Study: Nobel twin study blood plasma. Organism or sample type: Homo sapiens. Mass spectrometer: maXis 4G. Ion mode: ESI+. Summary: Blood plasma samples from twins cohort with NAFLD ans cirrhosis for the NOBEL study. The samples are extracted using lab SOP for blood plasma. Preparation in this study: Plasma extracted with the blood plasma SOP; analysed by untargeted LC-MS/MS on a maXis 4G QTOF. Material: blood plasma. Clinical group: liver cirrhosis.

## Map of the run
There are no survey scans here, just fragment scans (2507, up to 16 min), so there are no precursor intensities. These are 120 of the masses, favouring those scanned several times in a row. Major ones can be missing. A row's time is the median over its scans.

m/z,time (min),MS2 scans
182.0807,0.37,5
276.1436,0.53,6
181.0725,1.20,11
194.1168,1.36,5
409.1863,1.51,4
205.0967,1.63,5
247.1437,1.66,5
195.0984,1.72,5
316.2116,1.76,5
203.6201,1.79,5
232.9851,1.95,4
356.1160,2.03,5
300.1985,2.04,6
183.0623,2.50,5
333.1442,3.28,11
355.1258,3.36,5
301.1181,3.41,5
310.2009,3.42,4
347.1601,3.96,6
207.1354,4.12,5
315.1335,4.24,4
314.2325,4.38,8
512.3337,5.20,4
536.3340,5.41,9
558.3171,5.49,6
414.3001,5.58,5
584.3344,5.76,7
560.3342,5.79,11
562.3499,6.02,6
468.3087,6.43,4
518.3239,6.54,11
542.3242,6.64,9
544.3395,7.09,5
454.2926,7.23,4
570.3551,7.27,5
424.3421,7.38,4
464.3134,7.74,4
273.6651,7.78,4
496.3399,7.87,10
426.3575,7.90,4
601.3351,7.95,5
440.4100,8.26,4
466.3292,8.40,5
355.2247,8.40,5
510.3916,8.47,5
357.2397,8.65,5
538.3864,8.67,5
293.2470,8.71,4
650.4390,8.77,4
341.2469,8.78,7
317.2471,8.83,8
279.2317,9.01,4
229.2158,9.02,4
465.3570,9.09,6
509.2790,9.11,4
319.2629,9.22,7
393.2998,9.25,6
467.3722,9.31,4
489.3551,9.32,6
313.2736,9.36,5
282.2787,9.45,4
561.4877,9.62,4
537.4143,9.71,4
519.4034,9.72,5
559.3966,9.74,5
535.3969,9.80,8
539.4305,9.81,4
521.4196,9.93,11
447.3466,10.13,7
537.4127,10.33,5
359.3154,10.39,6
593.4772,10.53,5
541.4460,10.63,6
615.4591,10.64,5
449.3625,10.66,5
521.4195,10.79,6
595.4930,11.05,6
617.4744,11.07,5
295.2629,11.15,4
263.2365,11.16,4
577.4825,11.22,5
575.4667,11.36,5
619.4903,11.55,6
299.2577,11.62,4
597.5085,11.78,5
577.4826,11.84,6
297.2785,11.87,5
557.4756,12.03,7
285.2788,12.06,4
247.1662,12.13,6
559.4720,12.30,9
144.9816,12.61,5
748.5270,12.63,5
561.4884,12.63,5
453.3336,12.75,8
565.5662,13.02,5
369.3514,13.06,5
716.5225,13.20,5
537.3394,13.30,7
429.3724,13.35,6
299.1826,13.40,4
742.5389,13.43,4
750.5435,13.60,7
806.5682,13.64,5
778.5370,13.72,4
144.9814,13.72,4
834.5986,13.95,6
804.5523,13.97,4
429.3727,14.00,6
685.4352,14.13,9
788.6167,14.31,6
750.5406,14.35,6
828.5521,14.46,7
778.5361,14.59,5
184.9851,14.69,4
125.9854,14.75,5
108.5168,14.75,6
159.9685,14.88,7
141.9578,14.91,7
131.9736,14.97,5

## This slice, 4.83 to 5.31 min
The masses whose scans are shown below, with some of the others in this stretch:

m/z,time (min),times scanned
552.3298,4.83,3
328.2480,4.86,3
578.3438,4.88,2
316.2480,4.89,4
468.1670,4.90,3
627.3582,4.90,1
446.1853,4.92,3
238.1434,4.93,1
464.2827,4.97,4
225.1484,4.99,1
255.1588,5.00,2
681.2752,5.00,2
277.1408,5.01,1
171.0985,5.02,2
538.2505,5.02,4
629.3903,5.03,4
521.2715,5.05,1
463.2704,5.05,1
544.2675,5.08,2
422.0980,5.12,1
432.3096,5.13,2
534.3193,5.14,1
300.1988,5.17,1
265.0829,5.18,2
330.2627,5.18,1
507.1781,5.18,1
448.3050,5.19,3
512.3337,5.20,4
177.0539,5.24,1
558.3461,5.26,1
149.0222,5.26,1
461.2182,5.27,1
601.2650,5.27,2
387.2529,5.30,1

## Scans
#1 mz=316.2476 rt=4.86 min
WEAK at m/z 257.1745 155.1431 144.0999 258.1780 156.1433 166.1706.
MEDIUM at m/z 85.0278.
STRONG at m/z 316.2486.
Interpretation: acylcarnitine; CAR 10:0; C17H33NO4; [M+H]+. The spectrum gives chain length, not branching or attachment site.
Fragment ions:
- 85.0278 C4H5O2+
- 155.1431 C10H19O+
- 257.1745 C14H25O4+ (C3H9N lost)
- 316.2486 precursor

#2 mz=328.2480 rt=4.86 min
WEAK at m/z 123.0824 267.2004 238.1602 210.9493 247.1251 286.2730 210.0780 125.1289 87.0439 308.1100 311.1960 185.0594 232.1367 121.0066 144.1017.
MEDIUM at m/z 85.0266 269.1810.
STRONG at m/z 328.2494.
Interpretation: Low-mass fragments fit 144.1017 C7H14NO2+, 87.0439 C4H7O2+.

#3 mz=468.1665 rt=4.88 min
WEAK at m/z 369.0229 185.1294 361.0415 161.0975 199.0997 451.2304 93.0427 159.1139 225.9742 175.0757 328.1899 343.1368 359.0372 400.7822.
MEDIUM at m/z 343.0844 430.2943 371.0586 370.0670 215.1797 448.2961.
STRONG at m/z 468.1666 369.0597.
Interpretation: C21H27N5NaO4S+; most likely C21H27N5O4S as [M+Na]+. No structure assigned. Class: Benzene and substituted derivatives.
Fragment ions:
- 93.0427 C3H6N2Na+
- 199.0997 C8H15N4S+
- 343.0844 C16H15N4O3S+
- 343.1368 C15H20N4NaO4+
- 369.0597 C15H14N4NaO4S+ (C6H13N lost)
- 468.1666 precursor

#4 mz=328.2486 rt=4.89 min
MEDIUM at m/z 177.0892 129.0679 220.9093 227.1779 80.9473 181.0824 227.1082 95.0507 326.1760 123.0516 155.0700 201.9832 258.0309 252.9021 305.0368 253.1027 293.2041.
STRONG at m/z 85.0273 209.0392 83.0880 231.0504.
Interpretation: Low-mass fragments fit 155.0700 C8H11O3+, 85.0273 C4H5O2+.

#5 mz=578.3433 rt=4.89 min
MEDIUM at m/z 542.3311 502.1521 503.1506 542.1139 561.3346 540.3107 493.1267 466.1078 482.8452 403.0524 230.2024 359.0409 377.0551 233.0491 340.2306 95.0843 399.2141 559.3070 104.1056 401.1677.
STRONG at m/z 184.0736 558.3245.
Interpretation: Ion formula C28H53NO9P+; adduct and structure open. This scan alone may not settle the call.

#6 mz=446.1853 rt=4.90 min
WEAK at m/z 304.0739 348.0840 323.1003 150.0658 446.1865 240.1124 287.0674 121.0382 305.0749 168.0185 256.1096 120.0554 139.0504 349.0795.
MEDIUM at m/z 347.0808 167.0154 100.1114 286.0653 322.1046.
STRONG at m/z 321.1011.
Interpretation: Appears at about the same time as scan 3, and the two masses fit one molecule, C21H27N5O4S, as [M+Na]+ there and [M+H]+ here. That would make the ion C21H28N5O4S+.
Fragment ions:
- 100.1114 C6H14N+
- 150.0658 C7H8N3O+
- 167.0154 C8H7O2S+
- 286.0653 C16H14O3S+•
- 304.0739 C14H14N3O3S+
- 321.1011 C14H17N4O3S+
- 323.1003 C18H15N2O4+
- 347.0808 C15H15N4O4S+ (C6H13N lost)
- 446.1865 precursor

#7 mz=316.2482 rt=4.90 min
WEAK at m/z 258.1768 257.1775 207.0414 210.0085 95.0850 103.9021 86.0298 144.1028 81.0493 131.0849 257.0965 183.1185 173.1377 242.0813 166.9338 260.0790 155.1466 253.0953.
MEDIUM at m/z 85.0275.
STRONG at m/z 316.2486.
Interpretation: Ion formula C17H34NO4+; adduct and structure open. Class: Fatty Acyls. This scan alone may not settle the call.
Fragment ions:
- 85.0275 C4H5O2+
- 95.0850 C7H11+
- 131.0849 C10H11+
- 316.2486 precursor

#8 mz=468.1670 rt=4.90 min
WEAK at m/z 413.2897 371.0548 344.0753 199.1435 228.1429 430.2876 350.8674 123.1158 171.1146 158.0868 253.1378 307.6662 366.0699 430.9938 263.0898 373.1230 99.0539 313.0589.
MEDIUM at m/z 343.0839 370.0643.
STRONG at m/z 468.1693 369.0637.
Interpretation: Low-mass fragments fit 123.1158 C9H15+.

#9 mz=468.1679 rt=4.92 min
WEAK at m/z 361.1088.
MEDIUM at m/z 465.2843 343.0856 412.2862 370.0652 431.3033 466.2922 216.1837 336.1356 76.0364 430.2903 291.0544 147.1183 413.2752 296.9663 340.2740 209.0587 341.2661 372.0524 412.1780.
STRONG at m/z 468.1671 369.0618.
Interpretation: C21H27N5NaO4S+; most likely C21H27N5O4S as [M+Na]+. No structure assigned.

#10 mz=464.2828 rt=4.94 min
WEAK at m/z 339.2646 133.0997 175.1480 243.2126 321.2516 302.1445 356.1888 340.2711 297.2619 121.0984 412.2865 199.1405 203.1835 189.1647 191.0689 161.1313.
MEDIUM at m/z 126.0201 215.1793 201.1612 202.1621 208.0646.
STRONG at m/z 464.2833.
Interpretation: Ion formula C26H42NO4S+; adduct and structure open.

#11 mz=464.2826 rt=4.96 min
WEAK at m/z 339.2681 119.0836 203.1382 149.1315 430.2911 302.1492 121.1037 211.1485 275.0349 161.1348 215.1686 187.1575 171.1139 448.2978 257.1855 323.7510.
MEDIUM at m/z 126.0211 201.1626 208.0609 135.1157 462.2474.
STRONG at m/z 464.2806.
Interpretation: Ion formula C26H42NO4S+; adduct and structure open.

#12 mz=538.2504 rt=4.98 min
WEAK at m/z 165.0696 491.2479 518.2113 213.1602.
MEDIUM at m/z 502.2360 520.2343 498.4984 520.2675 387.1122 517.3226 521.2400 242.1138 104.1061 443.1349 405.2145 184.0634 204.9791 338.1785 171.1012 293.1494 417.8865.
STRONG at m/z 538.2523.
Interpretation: Low-mass fragments fit 171.1012 C9H15O3+, 165.0696 C13H9+, 104.1061 C5H14NO+. Often a marker: 104.1061 (choline); isomers are possible.

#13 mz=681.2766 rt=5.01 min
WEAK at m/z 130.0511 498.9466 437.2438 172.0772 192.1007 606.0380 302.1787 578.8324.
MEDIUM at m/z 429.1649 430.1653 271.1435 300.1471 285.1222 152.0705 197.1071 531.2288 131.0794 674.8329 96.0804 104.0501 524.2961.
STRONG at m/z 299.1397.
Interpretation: Low-mass fragments fit 152.0705 C8H10NO2+, 96.0804 C6H10N+.

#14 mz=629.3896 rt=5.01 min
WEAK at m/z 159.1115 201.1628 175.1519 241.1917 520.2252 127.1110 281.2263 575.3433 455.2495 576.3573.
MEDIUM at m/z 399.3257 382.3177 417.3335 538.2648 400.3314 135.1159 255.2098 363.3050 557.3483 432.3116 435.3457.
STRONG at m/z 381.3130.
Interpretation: C33H57O11+; most likely C33H56O11 as [M+H]+. No structure assigned. Some main peaks are unassigned, so the spectrum may be mixed.

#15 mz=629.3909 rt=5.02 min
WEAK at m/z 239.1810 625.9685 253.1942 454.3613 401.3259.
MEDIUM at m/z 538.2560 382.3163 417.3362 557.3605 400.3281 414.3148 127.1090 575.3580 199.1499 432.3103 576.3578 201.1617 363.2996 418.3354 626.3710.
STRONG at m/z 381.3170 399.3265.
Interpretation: Tentative composition C33H57O11+. This scan alone may not settle the call.

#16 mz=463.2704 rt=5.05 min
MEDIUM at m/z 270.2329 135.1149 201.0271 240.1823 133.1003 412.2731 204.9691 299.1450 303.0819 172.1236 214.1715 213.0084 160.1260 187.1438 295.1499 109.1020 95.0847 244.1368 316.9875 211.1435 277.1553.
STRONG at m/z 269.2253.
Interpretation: Tentative composition C26H39O7+. This scan alone may not settle the call. Some main peaks are unassigned, so the spectrum may be mixed.

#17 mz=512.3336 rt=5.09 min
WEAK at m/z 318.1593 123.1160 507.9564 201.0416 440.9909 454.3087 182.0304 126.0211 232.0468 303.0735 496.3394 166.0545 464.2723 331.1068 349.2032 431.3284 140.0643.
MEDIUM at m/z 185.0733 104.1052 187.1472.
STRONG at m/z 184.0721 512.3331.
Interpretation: Tentative composition C24H51NO8P+. Class: Glycerophospholipids.
Fragment ions:
- 123.1160 C9H15+
- 184.0721 C5H15NO4P+
- 187.1472 C14H19+
- 512.3331 precursor

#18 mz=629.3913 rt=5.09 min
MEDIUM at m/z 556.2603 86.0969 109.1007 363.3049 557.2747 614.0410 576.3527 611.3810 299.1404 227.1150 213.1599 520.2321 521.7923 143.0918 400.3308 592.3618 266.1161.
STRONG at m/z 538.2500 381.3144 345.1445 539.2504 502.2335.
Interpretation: Low-mass fragments fit 143.0918 C5H11N4O+, 109.1007 C8H13+.

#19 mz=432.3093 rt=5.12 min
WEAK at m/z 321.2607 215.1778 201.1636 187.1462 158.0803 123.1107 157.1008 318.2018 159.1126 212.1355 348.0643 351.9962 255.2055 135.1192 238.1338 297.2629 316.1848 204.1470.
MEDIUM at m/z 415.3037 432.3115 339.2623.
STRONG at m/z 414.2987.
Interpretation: Ion formula C26H42NO4+; adduct and structure open.
Fragment ions:
- 157.1008 C12H13+
- 158.0803 C7H12NO3+
- 201.1636 C15H21+
- 215.1778 C16H23+
- 414.2987 C26H40NO3+ (H2O lost)
- 432.3115 precursor

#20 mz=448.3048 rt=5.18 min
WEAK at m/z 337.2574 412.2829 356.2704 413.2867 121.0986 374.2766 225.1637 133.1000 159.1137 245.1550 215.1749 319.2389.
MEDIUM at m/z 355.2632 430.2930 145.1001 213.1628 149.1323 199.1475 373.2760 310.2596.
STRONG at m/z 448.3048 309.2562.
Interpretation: C26H42NO5+; most likely C26H41NO5 as [M+H]+. No structure assigned. Class: Steroids and steroid derivatives.
Chance of each structure for C26H41NO5 [M+H]+:
- CC(CCC(=O)NCC(=O)O)C1CCC2C3CCC4CC(O)CCC4(C)C3CC(=O)C12C (in silico): 15%
- 7-oxo-glycolithocholate, CC(CCC(=O)NCC(=O)O)C1CCC2C3C(=O)CC4CC(O)CCC4(C)C3CCC12C: 3%
- other: 82%
Fragment ions:
- 133.1000 C10H13+
- 145.1001 C11H13+
- 149.1323 C11H17+
- 199.1475 C15H19+
- 213.1628 C16H21+
- 225.1637 C17H21+
- 309.2562 C23H33+
- 356.2704 C24H36O2+•
- 412.2829 C26H38NO3+ (2 H2O lost)
- 430.2930 C26H40NO4+ (H2O lost)
- 448.3048 precursor

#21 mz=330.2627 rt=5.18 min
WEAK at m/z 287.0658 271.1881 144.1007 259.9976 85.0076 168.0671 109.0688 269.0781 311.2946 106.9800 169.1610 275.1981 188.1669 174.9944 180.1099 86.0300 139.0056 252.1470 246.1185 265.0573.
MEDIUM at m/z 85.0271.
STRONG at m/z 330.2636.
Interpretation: acylcarnitine; CAR 11:0; C18H35NO4; [M+H]+. The spectrum gives chain length, not branching or attachment site.
Fragment ions:
- 85.0271 C4H5O2+
- 144.1007 C7H14NO2+
- 271.1881 C15H27O4+ (C3H9N lost)
- 330.2636 precursor

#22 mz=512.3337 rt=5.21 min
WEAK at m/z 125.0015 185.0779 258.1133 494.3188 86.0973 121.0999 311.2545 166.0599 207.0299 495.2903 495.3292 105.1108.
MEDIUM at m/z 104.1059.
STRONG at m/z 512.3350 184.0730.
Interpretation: Tentatively the lipid LPC 16:0;O (C24H50NO8P, [M+H]+).
Fragment ions:
- 104.1059 C5H14NO+
- 184.0730 C5H15NO4P+
- 512.3350 precursor

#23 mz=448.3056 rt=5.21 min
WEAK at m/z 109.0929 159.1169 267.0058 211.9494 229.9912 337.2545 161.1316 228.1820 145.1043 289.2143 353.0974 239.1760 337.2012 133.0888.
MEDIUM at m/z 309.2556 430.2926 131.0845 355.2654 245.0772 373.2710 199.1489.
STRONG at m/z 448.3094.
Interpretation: Neutral losses: H2O to 430.2926. Low-mass fragments fit 161.1316 C12H17+, 131.0845 C10H11+.

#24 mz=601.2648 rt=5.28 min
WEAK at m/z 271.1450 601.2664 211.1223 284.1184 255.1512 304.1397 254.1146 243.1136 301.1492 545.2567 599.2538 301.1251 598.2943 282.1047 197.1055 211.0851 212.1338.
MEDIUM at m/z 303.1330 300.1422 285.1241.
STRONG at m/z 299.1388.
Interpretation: Ion formula C33H37N4O7+; adduct and structure open. Class: Tetrapyrroles and derivatives.
Fragment ions:
- 211.1223 C14H15N2+
- 285.1241 C19H15N3+•
- 299.1388 C17H19N2O3+
- 303.1330 C16H19N2O4+
- 601.2664 precursor

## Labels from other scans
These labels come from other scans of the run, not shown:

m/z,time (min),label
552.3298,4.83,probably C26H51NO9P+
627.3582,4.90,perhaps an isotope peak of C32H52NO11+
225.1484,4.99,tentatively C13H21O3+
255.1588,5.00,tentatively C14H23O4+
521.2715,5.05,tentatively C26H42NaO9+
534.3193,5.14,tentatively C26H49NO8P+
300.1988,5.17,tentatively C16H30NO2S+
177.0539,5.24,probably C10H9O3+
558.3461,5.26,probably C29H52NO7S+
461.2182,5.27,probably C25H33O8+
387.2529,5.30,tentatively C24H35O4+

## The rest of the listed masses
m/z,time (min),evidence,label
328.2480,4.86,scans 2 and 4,unknown
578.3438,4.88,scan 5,probably C28H53NO9P+
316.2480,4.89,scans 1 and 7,"CAR 10:0, C17H33NO4 [M+H]+"
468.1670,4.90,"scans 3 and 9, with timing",probably [M+Na]+ of the molecule that gives 446.1853 (C21H27N5O4S)
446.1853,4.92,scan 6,probably C21H27N5O4S [M+H]+
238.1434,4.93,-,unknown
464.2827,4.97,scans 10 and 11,probably C26H42NO4S+
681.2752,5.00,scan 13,unknown
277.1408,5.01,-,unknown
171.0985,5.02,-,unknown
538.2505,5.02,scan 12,unknown
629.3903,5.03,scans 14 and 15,probably C33H56O11 [M+H]+ (the spectrum may be mixed)
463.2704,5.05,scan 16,tentatively C26H39O7+ (the spectrum may be mixed)
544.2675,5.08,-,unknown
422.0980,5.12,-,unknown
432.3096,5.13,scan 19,C26H42NO4+
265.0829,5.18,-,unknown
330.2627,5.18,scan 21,"CAR 11:0, C18H35NO4 [M+H]+"
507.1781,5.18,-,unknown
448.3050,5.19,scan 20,probably C26H41NO5 [M+H]+
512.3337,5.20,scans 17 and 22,"tentatively LPC 16:0;O, C24H50NO8P [M+H]+"
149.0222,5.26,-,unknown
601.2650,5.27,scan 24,C33H37N4O7+

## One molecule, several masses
- At 4.92 min, 2 masses probably come from one molecule, C21H27N5O4S: 446.1853 [M+H]+ and 468.1670 [M+Na]+.